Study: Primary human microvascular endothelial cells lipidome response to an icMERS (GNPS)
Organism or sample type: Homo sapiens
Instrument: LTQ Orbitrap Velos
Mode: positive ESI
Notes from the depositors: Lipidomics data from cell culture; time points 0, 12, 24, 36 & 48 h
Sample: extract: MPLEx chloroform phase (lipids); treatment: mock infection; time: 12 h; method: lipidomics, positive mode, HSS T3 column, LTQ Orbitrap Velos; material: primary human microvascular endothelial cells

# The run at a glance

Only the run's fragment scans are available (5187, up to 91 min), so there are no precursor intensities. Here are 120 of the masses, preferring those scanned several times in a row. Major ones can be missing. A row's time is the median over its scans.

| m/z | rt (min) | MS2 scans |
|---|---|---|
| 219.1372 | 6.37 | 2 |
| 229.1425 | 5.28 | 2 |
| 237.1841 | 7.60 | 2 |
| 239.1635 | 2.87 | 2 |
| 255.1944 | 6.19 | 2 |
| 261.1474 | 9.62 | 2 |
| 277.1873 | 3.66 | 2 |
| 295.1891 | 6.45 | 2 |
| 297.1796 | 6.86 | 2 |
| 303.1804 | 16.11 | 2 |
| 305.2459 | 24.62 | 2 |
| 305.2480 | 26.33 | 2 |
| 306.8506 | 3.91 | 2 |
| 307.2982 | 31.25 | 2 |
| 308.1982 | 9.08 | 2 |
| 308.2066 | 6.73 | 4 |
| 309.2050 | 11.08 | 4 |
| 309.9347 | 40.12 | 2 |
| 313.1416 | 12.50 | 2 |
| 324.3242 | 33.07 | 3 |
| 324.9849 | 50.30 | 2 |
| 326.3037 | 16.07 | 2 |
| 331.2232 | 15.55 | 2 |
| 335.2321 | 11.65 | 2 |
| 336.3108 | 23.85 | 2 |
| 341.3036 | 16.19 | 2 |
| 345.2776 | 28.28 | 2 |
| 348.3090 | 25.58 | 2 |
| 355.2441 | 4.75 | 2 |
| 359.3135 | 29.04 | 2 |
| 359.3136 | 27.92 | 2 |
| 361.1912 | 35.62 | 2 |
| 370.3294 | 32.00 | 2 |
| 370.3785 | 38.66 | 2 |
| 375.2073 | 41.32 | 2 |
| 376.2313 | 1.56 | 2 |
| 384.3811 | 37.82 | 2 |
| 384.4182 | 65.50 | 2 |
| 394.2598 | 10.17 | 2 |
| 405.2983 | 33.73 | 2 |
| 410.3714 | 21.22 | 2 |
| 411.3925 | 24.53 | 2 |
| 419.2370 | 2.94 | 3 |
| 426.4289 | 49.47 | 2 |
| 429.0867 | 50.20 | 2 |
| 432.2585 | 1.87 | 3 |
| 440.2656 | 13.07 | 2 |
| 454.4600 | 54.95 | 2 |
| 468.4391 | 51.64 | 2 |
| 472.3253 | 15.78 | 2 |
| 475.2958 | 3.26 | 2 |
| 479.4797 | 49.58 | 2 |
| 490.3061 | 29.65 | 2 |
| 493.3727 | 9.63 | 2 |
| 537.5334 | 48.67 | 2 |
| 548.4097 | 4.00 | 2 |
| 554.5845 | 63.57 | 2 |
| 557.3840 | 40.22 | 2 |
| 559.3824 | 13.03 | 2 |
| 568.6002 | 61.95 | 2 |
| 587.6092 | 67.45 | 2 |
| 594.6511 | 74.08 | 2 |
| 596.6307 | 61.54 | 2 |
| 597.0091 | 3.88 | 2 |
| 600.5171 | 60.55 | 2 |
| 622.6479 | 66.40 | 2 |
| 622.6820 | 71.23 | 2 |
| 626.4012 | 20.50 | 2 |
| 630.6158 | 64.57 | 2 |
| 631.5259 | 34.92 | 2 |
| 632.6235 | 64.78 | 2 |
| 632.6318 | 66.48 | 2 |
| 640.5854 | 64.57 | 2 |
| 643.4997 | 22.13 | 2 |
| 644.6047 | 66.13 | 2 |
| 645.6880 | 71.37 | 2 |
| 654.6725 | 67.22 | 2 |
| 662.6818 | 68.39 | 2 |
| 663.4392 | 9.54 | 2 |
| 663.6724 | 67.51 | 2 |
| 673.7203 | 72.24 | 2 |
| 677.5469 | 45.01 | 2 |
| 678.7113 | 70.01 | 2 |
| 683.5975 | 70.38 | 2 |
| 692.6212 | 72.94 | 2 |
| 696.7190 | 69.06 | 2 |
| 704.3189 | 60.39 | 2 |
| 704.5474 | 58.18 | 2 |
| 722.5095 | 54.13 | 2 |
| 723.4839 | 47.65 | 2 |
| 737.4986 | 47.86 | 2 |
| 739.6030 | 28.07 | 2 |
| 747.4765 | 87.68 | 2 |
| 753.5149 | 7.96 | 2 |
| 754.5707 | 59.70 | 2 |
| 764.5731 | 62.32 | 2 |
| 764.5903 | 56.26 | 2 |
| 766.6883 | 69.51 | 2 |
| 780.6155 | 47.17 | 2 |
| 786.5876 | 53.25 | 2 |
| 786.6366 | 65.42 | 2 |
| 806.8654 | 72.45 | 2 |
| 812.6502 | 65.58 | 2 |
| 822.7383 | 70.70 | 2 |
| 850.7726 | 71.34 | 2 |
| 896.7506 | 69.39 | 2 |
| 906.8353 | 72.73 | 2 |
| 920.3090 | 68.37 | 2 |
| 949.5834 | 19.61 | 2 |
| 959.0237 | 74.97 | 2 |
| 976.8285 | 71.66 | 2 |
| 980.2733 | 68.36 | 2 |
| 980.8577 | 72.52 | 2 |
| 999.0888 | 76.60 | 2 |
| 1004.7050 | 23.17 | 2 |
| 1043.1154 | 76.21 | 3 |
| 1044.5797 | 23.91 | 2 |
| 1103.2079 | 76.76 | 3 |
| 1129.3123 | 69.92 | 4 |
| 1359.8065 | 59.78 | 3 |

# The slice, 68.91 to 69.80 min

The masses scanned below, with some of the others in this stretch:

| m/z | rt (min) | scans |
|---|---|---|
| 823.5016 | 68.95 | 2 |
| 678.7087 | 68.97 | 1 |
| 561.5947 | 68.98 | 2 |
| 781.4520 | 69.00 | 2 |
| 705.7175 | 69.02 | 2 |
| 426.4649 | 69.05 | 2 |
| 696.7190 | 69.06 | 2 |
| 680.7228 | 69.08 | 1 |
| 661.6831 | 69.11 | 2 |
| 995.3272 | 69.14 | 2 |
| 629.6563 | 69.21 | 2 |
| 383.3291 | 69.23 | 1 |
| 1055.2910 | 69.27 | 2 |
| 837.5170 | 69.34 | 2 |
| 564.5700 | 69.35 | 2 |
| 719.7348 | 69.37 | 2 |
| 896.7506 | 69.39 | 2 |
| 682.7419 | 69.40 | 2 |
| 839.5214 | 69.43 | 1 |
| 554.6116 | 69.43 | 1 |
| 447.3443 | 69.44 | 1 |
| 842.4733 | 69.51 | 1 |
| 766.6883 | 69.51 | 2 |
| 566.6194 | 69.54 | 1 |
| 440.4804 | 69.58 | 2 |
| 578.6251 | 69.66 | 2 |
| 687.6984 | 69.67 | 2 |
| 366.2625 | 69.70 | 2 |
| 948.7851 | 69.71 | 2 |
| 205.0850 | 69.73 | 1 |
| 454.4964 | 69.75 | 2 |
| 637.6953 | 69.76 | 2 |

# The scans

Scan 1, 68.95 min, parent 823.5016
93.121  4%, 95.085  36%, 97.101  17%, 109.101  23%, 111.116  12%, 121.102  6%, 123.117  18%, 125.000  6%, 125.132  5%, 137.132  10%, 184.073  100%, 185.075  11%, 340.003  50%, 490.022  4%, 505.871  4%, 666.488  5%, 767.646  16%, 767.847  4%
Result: By mass alone: 137.132 C10H17+, 125.132 C9H17+, 123.117 C9H15+, 111.116 C8H15+, 109.101 C8H13+, 97.101 C7H13+, 95.085 C7H11+.

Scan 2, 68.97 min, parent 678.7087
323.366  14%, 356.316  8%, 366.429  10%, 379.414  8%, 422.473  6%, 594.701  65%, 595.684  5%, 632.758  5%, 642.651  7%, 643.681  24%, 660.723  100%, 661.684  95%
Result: Tentative composition C45H92NO2+.

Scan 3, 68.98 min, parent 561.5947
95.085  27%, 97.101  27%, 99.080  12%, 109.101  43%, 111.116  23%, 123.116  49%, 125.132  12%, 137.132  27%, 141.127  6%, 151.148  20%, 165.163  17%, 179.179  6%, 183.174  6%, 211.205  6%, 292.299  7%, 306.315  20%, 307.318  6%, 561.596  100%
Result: Tentative composition C39H77O+. Confidence 0.57.
Ranked candidates for C39H76O [M+H]+: nonatriacont-30-en-2-one, CCCCCCCCC=CCCCCCCCCCCCCCCCCCCCCCCCCCCCC(C)=O, p=35%; other, p=65%
Annotated peaks: m/z 95.085 C7H11+; m/z 97.101 C7H13+; m/z 99.080 C6H11O+; m/z 109.101 C8H13+; m/z 111.116 C8H15+; m/z 123.116 C9H15+; m/z 125.132 C9H17+; m/z 137.132 C10H17+; m/z 141.127 C9H17O+; m/z 151.148 C11H19+; m/z 165.163 C12H21+; m/z 179.179 C13H23+; m/z 183.174 C12H23O+; m/z 211.205 C14H27O+; m/z 561.596 C39H77O+ (precursor)

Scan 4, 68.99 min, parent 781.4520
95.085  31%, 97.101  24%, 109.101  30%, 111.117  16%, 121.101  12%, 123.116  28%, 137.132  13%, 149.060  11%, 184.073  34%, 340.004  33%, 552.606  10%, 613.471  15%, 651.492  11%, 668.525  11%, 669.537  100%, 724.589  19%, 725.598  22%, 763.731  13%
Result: By mass alone: 137.132 C10H17+, 123.116 C9H15+, 121.101 C9H13+, 111.117 C8H15+, 109.101 C8H13+, 97.101 C7H13+, 95.085 C7H11+.

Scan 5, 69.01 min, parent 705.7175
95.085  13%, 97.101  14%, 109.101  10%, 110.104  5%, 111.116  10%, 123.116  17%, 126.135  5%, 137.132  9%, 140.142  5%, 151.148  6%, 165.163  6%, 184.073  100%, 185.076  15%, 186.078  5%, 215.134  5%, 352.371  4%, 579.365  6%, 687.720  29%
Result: By mass alone: 165.163 C12H21+, 151.148 C11H19+, 140.142 C9H18N+, 137.132 C10H17+, 123.116 C9H15+, 111.116 C8H15+, 109.101 C8H13+, 97.101 C7H13+, 95.085 C7H11+.

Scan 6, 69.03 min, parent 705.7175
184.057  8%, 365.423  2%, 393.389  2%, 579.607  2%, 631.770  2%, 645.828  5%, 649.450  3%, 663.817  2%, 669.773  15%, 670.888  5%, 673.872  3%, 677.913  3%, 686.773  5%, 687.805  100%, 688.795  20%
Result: Tentative composition C46H93N2O2+. A better scan would help confirm this. Much of the strong signal is not assigned to this ion.

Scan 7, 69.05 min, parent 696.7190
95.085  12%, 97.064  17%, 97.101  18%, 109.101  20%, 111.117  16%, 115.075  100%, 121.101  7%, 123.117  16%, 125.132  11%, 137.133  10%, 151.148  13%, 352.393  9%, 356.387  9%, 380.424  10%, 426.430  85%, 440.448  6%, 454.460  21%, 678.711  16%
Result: Tentative composition C45H94NO3+. Another ion of the same compound would help confirm this. Confidence 0.68.
Annotated peaks: m/z 95.085 C7H11+; m/z 97.064 C6H9O+; m/z 97.101 C7H13+; m/z 109.101 C8H13+; m/z 111.117 C8H15+; m/z 115.075 C6H11O2+; m/z 121.101 C9H13+; m/z 123.117 C9H15+; m/z 125.132 C9H17+; m/z 137.133 C10H17+; m/z 151.148 C11H19+; m/z 352.393 C24H50N+; m/z 356.387 C23H50NO+; m/z 380.424 C26H54N+; m/z 426.430 C27H56NO2+; m/z 454.460 C29H60NO2+; m/z 678.711 C45H92NO2+ (H2O lost)

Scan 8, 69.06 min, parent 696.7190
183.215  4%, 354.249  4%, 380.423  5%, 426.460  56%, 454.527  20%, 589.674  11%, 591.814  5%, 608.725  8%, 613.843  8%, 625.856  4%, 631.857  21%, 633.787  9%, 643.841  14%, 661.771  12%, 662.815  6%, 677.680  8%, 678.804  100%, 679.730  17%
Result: Likely inorganic or metal-containing ion. Confidence 0.65.

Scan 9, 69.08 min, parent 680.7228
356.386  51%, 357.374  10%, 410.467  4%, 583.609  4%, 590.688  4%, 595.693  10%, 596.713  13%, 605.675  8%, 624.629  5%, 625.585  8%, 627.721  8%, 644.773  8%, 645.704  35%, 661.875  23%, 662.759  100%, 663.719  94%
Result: Likely inorganic or metal-containing ion. Confidence 0.65.

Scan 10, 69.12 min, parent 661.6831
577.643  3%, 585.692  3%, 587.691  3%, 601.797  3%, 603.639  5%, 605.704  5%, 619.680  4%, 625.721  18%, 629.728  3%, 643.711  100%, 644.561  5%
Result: Likely inorganic or metal-containing ion. Confidence 0.65.

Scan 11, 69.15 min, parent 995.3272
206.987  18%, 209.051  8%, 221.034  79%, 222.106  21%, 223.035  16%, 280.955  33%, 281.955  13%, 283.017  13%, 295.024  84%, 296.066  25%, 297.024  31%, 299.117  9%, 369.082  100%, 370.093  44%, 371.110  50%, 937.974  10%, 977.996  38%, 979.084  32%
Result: Likely siloxane background ion. A better scan would help confirm this. Confidence 0.93.

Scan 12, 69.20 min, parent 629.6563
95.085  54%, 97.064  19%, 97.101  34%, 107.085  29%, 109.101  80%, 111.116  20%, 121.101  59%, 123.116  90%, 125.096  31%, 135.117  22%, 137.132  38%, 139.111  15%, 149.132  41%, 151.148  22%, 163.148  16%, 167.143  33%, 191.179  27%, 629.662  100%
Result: Ranked ion formulas (unconfirmed): C44H85O+, score 0.79. Assuming C44H85O+: peaks explained: 191.179 C14H23+, 167.143 C11H19O+, 163.148 C12H19+, 151.148 C11H19+, 149.132 C11H17+, 139.111 C9H15O+, 137.132 C10H17+, 135.117 C10H15+, 125.096 C8H13O+, 123.116 C9H15+, 121.101 C9H13+, 111.116 C8H15+, 109.101 C8H13+, 107.085 C8H11+, 97.101 C7H13+, 97.064 C6H9O+, 95.085 C7H11+.

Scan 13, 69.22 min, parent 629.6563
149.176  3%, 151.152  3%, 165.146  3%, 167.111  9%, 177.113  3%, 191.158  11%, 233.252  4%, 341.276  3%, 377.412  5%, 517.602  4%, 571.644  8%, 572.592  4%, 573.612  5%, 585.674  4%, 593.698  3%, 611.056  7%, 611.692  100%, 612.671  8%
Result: Tentative composition C44H85O+. A better scan would help confirm this.

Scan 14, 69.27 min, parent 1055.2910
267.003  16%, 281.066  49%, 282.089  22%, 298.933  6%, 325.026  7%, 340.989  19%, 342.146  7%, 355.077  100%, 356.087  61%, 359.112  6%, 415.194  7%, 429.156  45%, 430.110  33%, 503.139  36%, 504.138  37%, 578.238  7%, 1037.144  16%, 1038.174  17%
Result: Likely siloxane background ion. A better scan would help confirm this. Confidence 0.93.

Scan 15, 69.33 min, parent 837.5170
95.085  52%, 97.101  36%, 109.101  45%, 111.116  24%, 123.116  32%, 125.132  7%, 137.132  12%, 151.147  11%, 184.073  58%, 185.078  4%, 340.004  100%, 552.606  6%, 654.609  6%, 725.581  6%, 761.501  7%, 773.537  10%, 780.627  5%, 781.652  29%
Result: By mass alone: 151.147 C11H19+, 137.132 C10H17+, 125.132 C9H17+, 123.116 C9H15+, 111.116 C8H15+, 109.101 C8H13+, 97.101 C7H13+, 95.085 C7H11+.

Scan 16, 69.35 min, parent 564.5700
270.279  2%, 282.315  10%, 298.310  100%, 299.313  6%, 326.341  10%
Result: Composition C37H74NO2+; not identified further. Confidence 0.98.
Annotated peaks: m/z 282.315 C19H40N+; m/z 298.310 C19H40NO+; m/z 326.341 C21H44NO+

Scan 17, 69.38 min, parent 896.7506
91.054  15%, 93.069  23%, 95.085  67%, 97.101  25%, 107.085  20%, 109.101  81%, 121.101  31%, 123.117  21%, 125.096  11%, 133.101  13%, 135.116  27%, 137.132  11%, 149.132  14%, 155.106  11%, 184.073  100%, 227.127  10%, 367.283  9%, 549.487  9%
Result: By mass alone: 155.106 C9H15O2+, 149.132 C11H17+, 137.132 C10H17+, 135.116 C10H15+, 133.101 C10H13+, 125.096 C8H13O+, 123.117 C9H15+, 121.101 C9H13+, 109.101 C8H13+, 107.085 C8H11+, 97.101 C7H13+, 95.085 C7H11+, 93.069 C7H9+, 91.054 C7H7+.

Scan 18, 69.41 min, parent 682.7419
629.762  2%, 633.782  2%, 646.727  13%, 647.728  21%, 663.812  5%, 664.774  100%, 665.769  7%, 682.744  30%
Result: Likely inorganic or metal-containing ion. A better scan would help confirm this. Confidence 0.65.

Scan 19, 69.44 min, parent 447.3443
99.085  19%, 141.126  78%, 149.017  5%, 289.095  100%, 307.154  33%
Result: Tentative composition C28H47O4+. A better scan would help confirm this. Much of the strong signal is not assigned to this ion.

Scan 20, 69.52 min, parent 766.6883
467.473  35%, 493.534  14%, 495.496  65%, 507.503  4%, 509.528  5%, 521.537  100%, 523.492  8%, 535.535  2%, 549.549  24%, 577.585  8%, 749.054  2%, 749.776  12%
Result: Composition C47H92NO6+; not identified further. A better scan would help confirm this.

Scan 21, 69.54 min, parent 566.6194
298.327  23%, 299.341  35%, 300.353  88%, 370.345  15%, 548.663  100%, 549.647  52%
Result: Likely inorganic or metal-containing ion. Confidence 0.80.

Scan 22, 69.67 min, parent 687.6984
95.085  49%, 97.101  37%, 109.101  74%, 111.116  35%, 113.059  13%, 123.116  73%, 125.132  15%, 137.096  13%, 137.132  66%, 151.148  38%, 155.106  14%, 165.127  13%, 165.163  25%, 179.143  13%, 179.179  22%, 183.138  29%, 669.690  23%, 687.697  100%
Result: Best formula C47H90O2 as [M+H]+; not identified further.
Annotated peaks: m/z 95.085 C7H11+; m/z 97.101 C7H13+; m/z 109.101 C8H13+; m/z 111.116 C8H15+; m/z 113.059 C6H9O2+; m/z 123.116 C9H15+; m/z 125.132 C9H17+; m/z 137.096 C9H13O+; m/z 137.132 C10H17+; m/z 151.148 C11H19+; m/z 155.106 C9H15O2+; m/z 165.127 C11H17O+; m/z 165.163 C12H21+; m/z 179.143 C12H19O+; m/z 179.179 C13H23+; m/z 183.138 C11H19O2+; m/z 669.690 C47H89O+ (H2O lost); m/z 687.697 C47H91O2+ (precursor)

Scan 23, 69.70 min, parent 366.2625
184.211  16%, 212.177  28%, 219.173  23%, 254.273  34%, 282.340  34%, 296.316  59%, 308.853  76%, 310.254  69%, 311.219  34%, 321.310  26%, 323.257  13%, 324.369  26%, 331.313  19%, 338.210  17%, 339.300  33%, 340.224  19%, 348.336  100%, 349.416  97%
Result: Tentative composition C21H36NO4+.

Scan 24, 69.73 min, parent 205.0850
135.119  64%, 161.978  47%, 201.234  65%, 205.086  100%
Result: Tentative composition C12H13O3+.

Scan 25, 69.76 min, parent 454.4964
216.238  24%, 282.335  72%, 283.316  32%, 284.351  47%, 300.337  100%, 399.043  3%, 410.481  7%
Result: Composition C30H64NO+; not identified further. A better scan would help confirm this. Much of the strong signal is not assigned to this ion.

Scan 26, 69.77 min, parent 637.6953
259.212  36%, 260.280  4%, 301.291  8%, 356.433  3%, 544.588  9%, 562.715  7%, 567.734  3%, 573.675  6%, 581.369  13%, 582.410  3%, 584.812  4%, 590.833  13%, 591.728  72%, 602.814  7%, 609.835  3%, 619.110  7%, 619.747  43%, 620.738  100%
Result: Likely inorganic or metal-containing ion. Confidence 0.65.

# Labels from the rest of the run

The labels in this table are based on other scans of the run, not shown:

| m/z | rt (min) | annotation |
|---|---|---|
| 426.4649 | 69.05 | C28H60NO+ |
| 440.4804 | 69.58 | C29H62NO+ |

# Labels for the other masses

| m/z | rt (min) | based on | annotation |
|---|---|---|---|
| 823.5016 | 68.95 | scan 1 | unlabelled |
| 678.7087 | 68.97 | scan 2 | tentatively C45H92NO2+ |
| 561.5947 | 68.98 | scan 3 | tentatively C39H77O+ |
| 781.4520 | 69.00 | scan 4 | unlabelled |
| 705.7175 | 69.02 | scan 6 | tentatively C46H93N2O2+ (the spectrum may be mixed) |
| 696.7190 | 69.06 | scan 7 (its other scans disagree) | tentatively C45H94NO3+ |
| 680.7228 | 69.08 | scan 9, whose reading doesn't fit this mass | unlabelled |
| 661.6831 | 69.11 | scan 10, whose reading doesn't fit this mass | unlabelled |
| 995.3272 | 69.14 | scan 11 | probably a siloxane background ion |
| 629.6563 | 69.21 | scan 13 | tentatively C44H85O+ |
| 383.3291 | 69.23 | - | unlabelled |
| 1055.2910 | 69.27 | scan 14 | probably a siloxane background ion |
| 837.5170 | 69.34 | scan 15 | unlabelled |
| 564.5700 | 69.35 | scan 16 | C37H74NO2+ |
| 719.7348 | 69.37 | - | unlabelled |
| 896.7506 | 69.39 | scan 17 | unlabelled |
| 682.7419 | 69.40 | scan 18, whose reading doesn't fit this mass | unlabelled |
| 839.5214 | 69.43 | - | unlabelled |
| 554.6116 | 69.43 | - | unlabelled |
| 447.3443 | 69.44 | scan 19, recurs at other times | tentatively C28H47O4+ (the spectrum may be mixed) (perhaps background, or a peak's tail) |
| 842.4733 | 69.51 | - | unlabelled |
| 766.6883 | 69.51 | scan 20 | probably C47H92NO6+ |
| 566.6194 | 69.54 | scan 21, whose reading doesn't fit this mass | unlabelled |
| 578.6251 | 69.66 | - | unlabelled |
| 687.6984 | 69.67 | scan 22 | probably C47H90O2 [M+H]+ |
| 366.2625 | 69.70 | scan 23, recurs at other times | tentatively C21H36NO4+ (perhaps background, or a peak's tail) |
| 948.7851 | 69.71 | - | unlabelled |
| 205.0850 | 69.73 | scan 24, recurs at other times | tentatively C12H13O3+ (perhaps background, or a peak's tail) |
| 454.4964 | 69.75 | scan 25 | probably C30H64NO+ (the spectrum may be mixed) |
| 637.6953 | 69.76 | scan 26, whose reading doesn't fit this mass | unlabelled |